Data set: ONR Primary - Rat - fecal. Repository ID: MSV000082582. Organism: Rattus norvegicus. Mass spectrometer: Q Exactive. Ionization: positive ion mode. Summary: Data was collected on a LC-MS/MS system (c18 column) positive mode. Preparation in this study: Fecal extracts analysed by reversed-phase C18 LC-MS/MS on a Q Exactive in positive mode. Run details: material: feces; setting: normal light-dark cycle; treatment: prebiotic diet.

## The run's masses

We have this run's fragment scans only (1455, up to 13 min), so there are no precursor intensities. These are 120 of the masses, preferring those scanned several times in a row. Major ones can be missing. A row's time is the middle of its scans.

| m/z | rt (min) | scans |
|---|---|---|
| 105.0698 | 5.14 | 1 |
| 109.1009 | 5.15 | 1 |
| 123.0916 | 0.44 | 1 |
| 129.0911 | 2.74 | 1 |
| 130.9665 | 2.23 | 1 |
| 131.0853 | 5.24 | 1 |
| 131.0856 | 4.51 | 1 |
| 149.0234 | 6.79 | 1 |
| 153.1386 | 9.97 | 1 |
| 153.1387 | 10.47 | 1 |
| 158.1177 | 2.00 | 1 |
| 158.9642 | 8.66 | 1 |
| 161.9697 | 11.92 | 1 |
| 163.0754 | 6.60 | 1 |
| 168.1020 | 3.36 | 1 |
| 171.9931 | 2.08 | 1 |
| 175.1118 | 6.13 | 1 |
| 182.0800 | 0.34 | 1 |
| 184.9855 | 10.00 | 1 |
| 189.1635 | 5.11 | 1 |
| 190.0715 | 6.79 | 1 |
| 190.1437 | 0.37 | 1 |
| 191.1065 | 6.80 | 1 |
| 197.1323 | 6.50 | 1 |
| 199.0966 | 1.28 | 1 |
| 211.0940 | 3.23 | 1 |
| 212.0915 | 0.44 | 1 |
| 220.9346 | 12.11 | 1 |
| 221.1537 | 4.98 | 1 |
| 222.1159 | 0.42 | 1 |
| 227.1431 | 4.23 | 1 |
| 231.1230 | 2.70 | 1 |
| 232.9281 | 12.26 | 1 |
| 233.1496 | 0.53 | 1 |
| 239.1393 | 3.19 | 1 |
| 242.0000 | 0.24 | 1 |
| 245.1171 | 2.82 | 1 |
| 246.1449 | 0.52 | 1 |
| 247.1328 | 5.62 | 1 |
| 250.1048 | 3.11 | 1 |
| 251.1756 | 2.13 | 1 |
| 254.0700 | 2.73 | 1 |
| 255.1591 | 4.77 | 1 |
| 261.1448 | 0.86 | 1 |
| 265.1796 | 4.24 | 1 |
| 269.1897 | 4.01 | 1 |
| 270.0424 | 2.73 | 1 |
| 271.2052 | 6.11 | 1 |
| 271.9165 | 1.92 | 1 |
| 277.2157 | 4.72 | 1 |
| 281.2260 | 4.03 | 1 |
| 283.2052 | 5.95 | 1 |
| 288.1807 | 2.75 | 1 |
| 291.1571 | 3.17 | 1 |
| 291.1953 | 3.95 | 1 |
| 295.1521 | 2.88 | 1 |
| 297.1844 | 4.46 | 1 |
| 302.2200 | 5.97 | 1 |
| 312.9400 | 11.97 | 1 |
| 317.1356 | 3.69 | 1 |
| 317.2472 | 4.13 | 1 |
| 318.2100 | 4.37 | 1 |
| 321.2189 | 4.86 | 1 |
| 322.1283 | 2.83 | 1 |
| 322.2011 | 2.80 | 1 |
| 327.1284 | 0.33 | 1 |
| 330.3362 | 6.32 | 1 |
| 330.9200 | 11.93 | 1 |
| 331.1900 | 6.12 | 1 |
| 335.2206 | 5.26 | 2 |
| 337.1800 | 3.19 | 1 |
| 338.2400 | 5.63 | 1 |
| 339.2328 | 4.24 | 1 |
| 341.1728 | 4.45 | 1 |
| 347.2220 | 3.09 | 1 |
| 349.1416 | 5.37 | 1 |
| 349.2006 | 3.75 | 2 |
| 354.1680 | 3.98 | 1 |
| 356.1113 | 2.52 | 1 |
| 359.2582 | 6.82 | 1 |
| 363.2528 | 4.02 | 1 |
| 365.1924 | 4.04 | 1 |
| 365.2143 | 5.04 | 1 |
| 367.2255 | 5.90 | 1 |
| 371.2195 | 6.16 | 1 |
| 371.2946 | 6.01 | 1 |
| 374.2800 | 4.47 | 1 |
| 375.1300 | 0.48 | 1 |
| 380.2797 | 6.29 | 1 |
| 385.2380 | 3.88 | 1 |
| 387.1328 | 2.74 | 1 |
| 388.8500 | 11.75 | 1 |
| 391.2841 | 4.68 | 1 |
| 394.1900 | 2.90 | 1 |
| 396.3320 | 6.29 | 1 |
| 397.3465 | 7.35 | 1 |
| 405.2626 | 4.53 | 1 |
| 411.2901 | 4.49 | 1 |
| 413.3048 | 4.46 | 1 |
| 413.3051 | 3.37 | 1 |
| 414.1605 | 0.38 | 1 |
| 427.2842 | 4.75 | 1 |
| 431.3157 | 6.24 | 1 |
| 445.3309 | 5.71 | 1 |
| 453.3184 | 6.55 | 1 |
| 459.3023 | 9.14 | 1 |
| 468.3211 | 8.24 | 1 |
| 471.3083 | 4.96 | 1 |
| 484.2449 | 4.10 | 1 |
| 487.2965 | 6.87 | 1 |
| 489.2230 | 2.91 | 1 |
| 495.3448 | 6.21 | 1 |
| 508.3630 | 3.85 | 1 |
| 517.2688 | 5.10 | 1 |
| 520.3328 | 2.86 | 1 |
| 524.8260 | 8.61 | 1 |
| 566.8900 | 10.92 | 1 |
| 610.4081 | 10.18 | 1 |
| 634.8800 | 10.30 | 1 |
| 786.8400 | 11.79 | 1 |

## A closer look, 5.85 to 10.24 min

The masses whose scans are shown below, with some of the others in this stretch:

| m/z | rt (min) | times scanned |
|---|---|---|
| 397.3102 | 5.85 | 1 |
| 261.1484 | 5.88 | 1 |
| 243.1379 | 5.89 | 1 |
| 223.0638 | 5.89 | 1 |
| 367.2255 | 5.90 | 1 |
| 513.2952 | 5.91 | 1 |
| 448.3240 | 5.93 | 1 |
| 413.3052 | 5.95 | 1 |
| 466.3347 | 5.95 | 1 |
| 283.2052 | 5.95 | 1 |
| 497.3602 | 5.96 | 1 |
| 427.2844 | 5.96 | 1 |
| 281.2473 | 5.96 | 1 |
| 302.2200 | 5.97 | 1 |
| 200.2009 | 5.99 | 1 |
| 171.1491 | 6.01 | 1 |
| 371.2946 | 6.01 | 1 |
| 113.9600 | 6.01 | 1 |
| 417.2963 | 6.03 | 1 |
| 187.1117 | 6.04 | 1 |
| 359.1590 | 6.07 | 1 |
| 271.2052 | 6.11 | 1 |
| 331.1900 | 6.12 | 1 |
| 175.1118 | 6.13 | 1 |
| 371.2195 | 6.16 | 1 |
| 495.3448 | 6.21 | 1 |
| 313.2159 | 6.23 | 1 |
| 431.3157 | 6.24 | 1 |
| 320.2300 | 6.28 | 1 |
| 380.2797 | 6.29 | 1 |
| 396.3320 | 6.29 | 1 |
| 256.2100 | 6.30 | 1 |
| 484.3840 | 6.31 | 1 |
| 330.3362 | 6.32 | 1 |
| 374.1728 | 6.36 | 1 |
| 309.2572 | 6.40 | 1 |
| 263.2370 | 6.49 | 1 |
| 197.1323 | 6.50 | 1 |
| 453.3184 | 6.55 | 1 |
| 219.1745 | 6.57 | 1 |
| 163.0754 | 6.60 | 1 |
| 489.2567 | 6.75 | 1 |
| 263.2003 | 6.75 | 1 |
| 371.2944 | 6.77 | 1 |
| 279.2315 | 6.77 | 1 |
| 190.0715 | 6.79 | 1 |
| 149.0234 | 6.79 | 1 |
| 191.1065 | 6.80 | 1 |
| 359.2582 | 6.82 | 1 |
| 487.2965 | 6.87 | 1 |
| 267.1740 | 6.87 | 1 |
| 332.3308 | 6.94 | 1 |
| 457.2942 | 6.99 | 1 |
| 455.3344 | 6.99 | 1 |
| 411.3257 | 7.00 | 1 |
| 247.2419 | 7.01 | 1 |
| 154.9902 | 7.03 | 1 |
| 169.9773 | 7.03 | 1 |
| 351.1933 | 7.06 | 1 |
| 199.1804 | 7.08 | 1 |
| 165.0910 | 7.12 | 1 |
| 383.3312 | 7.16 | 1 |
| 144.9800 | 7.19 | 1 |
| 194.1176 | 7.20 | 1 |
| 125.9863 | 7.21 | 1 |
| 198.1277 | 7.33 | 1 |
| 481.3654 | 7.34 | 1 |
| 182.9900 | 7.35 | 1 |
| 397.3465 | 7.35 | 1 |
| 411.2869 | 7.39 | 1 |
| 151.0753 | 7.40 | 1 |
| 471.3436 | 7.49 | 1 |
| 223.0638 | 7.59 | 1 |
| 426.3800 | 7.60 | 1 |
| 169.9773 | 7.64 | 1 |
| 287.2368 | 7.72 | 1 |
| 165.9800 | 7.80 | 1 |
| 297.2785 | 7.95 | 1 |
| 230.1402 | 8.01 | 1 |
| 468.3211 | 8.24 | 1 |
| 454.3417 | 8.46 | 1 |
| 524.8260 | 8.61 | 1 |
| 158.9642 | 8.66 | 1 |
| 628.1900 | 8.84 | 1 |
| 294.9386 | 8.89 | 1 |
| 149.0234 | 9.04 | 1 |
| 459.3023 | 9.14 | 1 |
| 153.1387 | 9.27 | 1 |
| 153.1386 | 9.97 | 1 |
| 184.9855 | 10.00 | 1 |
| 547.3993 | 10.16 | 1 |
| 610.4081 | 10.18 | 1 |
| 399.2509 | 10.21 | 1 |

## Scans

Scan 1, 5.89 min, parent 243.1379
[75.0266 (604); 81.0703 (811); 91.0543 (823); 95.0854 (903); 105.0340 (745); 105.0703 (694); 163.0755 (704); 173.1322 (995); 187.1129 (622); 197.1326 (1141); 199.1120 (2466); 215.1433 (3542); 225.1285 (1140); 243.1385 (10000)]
Composition C16H19O2+; not identified further. Estimated probability 1.00.

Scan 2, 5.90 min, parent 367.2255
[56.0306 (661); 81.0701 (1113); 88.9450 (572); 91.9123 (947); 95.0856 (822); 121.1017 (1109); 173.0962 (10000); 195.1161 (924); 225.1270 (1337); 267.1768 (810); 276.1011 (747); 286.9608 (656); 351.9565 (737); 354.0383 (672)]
Ion formula probably C24H31O3+. A better scan would help confirm this. Estimated probability 0.90.

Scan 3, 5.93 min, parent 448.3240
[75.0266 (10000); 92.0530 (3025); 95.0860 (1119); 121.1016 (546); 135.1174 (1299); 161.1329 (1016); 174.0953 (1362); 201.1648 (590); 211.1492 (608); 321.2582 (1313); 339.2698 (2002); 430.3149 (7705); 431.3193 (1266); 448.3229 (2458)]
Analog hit: Met-CDCA | CSCCC(NC(=O)CCC(C)C1CCC2C3C(O)CC4CC(O)CCC4(C)C3CCC12C)C(=O)O | [M+H-H2O]+ | delta -58.0055 | -C2H2O2. That gives C27H46NO2S+. The formula is firmer than the structure.

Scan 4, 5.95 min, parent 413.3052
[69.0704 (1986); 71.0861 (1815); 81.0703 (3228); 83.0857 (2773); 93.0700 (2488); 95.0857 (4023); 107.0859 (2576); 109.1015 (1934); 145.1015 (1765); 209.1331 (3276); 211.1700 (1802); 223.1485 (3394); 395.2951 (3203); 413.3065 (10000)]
Assigned product ions: 223.1485 C17H19+, 95.0857 C7H11+. Composition C27H41O3+; not identified further. Estimated probability 1.00.

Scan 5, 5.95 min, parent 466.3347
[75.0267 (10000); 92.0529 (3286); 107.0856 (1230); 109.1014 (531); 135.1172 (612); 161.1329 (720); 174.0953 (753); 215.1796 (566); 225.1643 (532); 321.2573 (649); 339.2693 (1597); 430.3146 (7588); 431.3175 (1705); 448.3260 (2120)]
[M+H]+ of C27H47NO3S; a weak lead is CSCCNC(=O)CCC(C)C1CCC2C3CCC4CC(O)CCC4(C)C3CC(O)C12C or something close to it. Estimated probability 0.52. Class: Steroids and steroid derivatives.
Candidates for C27H47NO3S [M+H]+, with the chance of each: CSCCNC(=O)CCC(C)C1CCC2C3CCC4CC(O)CCC4(C)C3CC(O)C12C: 0.30 | CSCCNC(=O)CCC(C)C1CCC2C3C(O)CC4CC(O)CCC4(C)C3CCC12C: 0.19 | none of these: 0.51

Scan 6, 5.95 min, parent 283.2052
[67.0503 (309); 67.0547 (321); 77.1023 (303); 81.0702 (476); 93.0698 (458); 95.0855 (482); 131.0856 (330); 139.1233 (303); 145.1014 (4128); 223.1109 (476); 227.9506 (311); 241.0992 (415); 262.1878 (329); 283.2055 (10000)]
Ion formula probably C20H27O+. Estimated probability 0.89.

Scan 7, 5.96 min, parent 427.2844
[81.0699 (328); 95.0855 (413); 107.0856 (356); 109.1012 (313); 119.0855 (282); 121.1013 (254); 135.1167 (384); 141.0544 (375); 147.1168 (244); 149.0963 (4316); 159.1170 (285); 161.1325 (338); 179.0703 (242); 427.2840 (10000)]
Peaks explained: 161.1325 C12H17+, 149.0963 C10H13O+, 141.0544 C7H9O3+, 135.1167 C10H15+, 107.0856 C8H11+, 95.0855 C7H11+. Ion formula probably C27H39O4+. Estimated probability 0.73.

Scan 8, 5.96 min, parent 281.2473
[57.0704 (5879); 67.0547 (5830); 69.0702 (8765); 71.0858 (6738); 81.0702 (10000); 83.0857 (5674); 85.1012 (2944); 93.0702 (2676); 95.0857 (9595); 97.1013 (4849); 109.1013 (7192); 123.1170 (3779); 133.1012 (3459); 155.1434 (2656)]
Composition C18H33O2+; not identified further. Estimated probability 1.00. Class: Fatty Acyls.

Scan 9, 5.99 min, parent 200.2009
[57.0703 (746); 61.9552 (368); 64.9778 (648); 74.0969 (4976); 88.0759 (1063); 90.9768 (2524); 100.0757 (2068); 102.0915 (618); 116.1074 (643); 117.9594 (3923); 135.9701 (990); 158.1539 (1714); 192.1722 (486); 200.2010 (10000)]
Likely formula C12H25NO ([M+H]+, ion C12H26NO+). Estimated probability 0.96.
Candidates for C12H25NO [M+H]+, with the chance of each: N,N-diethyloctanamide, CCCCCCCC(=O)N(CC)CC: 0.34 | N-methyl-N-propyloctanamide, CCCCCCCC(=O)N(C)CCC: 0.08 | Dodecanamide, CCCCCCCCCCCC(N)=O: 0.03 | none of these: 0.55

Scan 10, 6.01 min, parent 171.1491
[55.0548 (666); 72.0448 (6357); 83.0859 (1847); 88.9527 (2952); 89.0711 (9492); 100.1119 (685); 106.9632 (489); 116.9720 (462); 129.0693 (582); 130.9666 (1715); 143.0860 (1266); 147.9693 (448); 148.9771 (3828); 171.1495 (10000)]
Composition C9H19N2O+; not identified further. Estimated probability 0.96.
Candidates for C9H18N2O [M+H]+, with the chance of each: 3-Cyclohexyl-1,1-dimethylurea, CN(C)C(=O)NC1CCCCC1: 0.37 | none of these: 0.63

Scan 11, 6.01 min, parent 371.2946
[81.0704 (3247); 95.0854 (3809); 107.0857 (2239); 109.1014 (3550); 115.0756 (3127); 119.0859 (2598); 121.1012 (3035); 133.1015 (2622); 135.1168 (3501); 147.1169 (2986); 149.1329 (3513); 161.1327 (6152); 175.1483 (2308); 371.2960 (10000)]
Assigned ions: 161.1327 C12H17+, 149.1329 C11H17+, 135.1168 C10H15+, 109.1014 C8H13+, 95.0854 C7H11+, 81.0704 C6H9+. Composition C25H39O2+; not identified further. Estimated probability 1.00. Class: Steroids and steroid derivatives.

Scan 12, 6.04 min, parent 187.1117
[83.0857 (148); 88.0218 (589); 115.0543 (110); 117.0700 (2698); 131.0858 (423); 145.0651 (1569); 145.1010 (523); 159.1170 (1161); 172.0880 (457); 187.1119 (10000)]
Fragment formulas: 145.0651 C10H9O+, 117.0700 C9H9+. Composition C13H15O+; not identified further. Estimated probability 1.00.

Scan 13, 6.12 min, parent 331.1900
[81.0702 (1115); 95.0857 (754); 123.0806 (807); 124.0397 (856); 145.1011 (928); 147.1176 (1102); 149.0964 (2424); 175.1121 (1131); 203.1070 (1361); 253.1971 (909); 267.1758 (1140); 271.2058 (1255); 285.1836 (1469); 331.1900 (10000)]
Assigned ions: 267.1758 C19H23O+, 203.1070 C13H15O2+, 175.1121 C12H15O+, 149.0964 C10H13O+, 147.1176 C11H15+, 81.0702 C6H9+. Composition C20H27O4+; not identified further. Estimated probability 0.99.

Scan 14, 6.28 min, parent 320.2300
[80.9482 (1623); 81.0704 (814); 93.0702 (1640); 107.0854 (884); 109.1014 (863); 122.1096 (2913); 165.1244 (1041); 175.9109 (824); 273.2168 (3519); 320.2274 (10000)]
Ion formula probably C20H31O3+. What was isolated is the M+1 isotope of that ion. Estimated probability 0.83.

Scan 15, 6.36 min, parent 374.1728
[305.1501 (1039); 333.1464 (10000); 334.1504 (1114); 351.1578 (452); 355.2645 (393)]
Ion formula probably C20H20N7O+. This ion alone may not settle the call. Estimated probability 0.53.

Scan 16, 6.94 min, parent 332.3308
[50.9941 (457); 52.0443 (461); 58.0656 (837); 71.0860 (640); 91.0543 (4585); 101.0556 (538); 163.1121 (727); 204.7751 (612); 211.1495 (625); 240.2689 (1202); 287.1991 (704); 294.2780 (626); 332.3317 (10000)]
Likely formula C23H42N ([M]+, ion C23H42N+). Estimated probability 0.81. Class: Benzene and substituted derivatives.

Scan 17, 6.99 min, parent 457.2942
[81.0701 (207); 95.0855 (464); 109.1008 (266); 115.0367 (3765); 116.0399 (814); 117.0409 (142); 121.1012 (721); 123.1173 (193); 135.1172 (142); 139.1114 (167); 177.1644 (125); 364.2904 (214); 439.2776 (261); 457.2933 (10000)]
Ion formula probably C28H41O5+. A better scan would help confirm this.

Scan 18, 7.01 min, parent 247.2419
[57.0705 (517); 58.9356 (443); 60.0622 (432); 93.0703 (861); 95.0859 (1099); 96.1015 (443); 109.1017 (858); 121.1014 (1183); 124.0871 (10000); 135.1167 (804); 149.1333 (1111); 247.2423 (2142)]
Composition C18H31+; not identified further. A better scan would help confirm this. Much of the strong signal is not assigned to this ion.

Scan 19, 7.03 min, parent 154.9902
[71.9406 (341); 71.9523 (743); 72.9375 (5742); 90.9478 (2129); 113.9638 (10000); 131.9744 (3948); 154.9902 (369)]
Likely inorganic or metal-containing ion. Estimated probability 0.80.

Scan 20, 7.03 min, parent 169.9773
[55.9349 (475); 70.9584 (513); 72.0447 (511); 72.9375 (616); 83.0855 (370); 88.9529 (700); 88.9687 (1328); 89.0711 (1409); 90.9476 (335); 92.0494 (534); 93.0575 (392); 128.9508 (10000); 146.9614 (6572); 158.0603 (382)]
Likely inorganic or metal-containing ion. Estimated probability 0.80.

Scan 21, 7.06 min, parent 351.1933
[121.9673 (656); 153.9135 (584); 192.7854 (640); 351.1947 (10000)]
Composition C21H28NaO3+; not identified further. This ion alone may not settle the call.

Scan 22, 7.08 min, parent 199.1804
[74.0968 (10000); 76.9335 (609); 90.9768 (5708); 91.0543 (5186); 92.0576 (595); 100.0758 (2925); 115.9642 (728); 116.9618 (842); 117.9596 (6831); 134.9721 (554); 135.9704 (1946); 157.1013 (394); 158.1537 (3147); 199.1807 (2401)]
Ion formula probably C11H23N2O+. Estimated probability 0.61. Class: Organic carbonic acids and derivatives.

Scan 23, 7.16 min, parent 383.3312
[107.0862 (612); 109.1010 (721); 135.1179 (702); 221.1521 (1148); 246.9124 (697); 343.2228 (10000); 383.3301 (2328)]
Ion formula probably C27H43O+. This ion alone may not settle the call. Much of the strong signal is not assigned to this ion.

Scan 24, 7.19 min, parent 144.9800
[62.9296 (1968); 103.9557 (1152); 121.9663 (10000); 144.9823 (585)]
Likely inorganic or metal-containing ion. A better scan would help confirm this. Estimated probability 0.78.

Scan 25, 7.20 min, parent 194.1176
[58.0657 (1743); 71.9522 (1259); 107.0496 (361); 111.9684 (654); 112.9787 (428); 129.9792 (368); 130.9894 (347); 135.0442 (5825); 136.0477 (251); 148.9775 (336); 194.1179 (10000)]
Likely formula C11H16NO2 ([M]+, ion C11H16NO2+). Estimated probability 0.81.
Candidates for C11H16NO2 [M]+, with the chance of each: (4-carboxyphenyl)methyl-trimethylazanium, C[N+](C)(C)Cc1ccc(C(=O)O)cc1: 0.48 | (3-carboxyphenyl)methyl-trimethylazanium, C[N+](C)(C)Cc1cccc(C(=O)O)c1: 0.03 | none of these: 0.49

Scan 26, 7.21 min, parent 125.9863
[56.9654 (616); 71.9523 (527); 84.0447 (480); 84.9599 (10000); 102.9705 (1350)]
Probably not a sample metabolite as such: calcium adduct ion, CaC3H4NO2+. Estimated probability 0.65.

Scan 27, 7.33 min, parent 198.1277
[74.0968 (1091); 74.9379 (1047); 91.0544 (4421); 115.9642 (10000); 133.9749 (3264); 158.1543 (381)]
Composition C14H16N+; not identified further. Much of the strong signal is not assigned to this ion.

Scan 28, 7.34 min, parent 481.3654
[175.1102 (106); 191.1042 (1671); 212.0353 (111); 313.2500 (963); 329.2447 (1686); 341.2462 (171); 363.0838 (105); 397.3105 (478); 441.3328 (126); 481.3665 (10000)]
Ion formula probably C30H50NaO3+. Estimated probability 0.71.

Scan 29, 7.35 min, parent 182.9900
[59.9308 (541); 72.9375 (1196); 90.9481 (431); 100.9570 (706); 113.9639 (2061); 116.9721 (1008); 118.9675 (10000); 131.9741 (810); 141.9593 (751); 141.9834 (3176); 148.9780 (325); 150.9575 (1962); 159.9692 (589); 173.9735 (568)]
Likely inorganic or metal-containing ion. Estimated probability 0.80.

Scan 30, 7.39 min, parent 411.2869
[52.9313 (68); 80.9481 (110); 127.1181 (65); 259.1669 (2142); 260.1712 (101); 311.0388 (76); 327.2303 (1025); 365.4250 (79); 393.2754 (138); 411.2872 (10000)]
Ion formula probably C25H40NaO3+. A better scan would help confirm this. Estimated probability 0.79.

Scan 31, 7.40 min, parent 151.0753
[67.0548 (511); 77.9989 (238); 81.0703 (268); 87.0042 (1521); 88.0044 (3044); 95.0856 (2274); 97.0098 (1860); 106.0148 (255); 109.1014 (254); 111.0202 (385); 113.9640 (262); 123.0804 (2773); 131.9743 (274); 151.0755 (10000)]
Composition C9H11O2+; not identified further. A better scan would help confirm this.

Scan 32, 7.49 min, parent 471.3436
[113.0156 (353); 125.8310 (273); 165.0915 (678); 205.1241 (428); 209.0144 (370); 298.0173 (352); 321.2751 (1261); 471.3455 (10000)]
Ion formula probably C28H48NaO4+.

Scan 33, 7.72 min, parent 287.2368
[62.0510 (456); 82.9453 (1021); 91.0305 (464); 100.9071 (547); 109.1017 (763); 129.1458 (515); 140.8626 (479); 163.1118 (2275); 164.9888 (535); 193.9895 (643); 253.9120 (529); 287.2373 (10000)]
Fragment formulas: 163.1118 C11H15O+, 109.1017 C8H13+. Composition C20H31O+; not identified further.

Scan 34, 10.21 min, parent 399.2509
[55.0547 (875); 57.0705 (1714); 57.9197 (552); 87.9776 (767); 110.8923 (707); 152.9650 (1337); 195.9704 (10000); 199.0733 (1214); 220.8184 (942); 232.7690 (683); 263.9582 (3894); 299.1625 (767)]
Composition C18H40O7P+; not identified further. Much of the strong signal is not assigned to this ion.

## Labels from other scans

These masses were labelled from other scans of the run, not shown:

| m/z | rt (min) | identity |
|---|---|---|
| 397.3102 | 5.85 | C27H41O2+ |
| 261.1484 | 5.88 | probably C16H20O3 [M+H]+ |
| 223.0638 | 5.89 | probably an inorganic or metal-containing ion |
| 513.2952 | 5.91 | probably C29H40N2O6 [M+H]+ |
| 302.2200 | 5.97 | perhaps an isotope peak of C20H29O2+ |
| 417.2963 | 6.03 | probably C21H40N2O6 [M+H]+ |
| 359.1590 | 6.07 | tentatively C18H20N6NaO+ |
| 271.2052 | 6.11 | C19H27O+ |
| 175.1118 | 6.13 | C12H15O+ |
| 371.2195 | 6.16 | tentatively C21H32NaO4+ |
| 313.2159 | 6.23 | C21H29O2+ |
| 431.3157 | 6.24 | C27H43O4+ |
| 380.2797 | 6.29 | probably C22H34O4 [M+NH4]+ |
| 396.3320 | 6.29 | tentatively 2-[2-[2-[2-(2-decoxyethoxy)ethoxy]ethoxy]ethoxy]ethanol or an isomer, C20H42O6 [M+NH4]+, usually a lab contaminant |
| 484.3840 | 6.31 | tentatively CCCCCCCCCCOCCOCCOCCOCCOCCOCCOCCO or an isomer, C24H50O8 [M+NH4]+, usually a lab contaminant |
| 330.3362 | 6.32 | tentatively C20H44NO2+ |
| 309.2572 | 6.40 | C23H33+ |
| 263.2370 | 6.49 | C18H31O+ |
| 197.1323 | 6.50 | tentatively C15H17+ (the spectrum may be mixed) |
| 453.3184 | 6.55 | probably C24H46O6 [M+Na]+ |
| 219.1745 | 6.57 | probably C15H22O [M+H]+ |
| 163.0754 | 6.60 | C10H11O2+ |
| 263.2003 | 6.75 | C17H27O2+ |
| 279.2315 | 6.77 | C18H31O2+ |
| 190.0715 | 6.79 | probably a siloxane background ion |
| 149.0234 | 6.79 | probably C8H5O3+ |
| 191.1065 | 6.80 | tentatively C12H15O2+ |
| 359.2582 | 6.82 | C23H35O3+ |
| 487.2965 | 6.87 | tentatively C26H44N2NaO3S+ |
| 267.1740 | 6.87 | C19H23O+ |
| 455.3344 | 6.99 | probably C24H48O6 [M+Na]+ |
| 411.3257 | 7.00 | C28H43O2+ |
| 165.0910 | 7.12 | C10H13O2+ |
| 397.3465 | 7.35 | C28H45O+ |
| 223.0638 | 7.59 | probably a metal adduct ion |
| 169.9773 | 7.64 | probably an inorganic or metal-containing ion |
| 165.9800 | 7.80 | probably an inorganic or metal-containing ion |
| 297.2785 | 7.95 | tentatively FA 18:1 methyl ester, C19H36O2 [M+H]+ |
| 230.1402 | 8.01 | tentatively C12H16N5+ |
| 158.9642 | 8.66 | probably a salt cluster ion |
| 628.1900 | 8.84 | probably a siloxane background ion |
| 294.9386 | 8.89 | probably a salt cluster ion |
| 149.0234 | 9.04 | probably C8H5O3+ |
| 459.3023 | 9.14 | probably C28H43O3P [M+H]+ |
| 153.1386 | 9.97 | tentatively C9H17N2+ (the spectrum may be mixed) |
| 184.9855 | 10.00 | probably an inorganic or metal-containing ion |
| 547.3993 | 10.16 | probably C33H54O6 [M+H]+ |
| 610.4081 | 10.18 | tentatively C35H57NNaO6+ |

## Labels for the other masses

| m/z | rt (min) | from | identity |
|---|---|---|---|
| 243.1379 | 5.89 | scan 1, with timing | probably [M+H-H2O]+ of the molecule that gives 261.1484 (C16H20O3) |
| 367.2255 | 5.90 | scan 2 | tentatively C24H31O3+ |
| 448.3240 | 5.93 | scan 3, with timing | probably [M+H-H2O]+ of the molecule that gives 466.3347 (C27H47NO3S) |
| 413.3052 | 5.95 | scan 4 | C27H41O3+ |
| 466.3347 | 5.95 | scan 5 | tentatively CSCCNC(=O)CCC(C)C1CCC2C3CCC4CC(O)CCC4(C)C3CC(O)C12C or an isomer, C27H47NO3S [M+H]+ |
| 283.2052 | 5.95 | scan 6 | tentatively C20H27O+ |
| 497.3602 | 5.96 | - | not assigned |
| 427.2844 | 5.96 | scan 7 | tentatively C27H39O4+ |
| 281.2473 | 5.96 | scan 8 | C18H33O2+ |
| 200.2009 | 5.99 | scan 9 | probably C12H25NO [M+H]+ |
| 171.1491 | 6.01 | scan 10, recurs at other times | C9H19N2O+ (perhaps background, or a peak's tail) |
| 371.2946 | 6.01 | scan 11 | C25H39O2+ |
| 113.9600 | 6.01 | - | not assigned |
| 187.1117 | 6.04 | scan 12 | C13H15O+ |
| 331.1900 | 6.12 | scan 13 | C20H27O4+ |
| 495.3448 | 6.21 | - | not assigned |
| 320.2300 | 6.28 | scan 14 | perhaps an isotope peak of C20H31O3+ |
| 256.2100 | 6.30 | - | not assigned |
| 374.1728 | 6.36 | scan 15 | tentatively C20H20N7O+ |
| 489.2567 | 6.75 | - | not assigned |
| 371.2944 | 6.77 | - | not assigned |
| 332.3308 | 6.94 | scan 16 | probably C23H42N [M]+ |
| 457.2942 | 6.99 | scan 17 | tentatively C28H41O5+ |
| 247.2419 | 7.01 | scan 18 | probably C18H31+ (the spectrum may be mixed) |
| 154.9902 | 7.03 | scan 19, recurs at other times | probably an inorganic or metal-containing ion (perhaps background, or a peak's tail) |
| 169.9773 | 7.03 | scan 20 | probably an inorganic or metal-containing ion |
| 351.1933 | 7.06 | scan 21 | probably C21H28NaO3+ |
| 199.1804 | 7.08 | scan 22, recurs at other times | tentatively C11H23N2O+ (perhaps background, or a peak's tail) |
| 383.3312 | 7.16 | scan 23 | tentatively C27H43O+ (the spectrum may be mixed) |
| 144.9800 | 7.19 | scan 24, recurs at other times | probably an inorganic or metal-containing ion (perhaps background, or a peak's tail) |
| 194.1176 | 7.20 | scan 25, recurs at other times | probably C11H16NO2 [M]+ (perhaps background, or a peak's tail) |
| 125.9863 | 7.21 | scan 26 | probably a calcium adduct ion |
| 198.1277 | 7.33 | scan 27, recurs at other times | probably C14H16N+ (the spectrum may be mixed) (perhaps background, or a peak's tail) |
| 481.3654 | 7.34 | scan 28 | tentatively C30H50NaO3+ |
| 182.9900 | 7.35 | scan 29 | probably an inorganic or metal-containing ion |
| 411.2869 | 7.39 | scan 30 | tentatively C25H40NaO3+ |
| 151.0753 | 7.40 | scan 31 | probably C9H11O2+ |
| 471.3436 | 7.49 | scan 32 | tentatively C28H48NaO4+ |
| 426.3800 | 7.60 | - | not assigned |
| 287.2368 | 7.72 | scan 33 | probably C20H31O+ |
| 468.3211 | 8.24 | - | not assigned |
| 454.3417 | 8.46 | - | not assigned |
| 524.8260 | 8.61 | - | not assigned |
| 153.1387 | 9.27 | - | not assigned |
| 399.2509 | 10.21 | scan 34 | probably C18H40O7P+ (the spectrum may be mixed) |

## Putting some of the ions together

- At 5.88 min, 2 masses probably come from one molecule, C16H20O3: 261.1484 [M+H]+ and 243.1379 [M+H-H2O]+.
- At 5.95 min, 2 masses probably come from one molecule, tentatively CSCCNC(=O)CCC(C)C1CCC2C3CCC4CC(O)CCC4(C)C3CC(O)C12C or an isomer (C27H47NO3S): 466.3347 [M+H]+ and 448.3240 [M+H-H2O]+.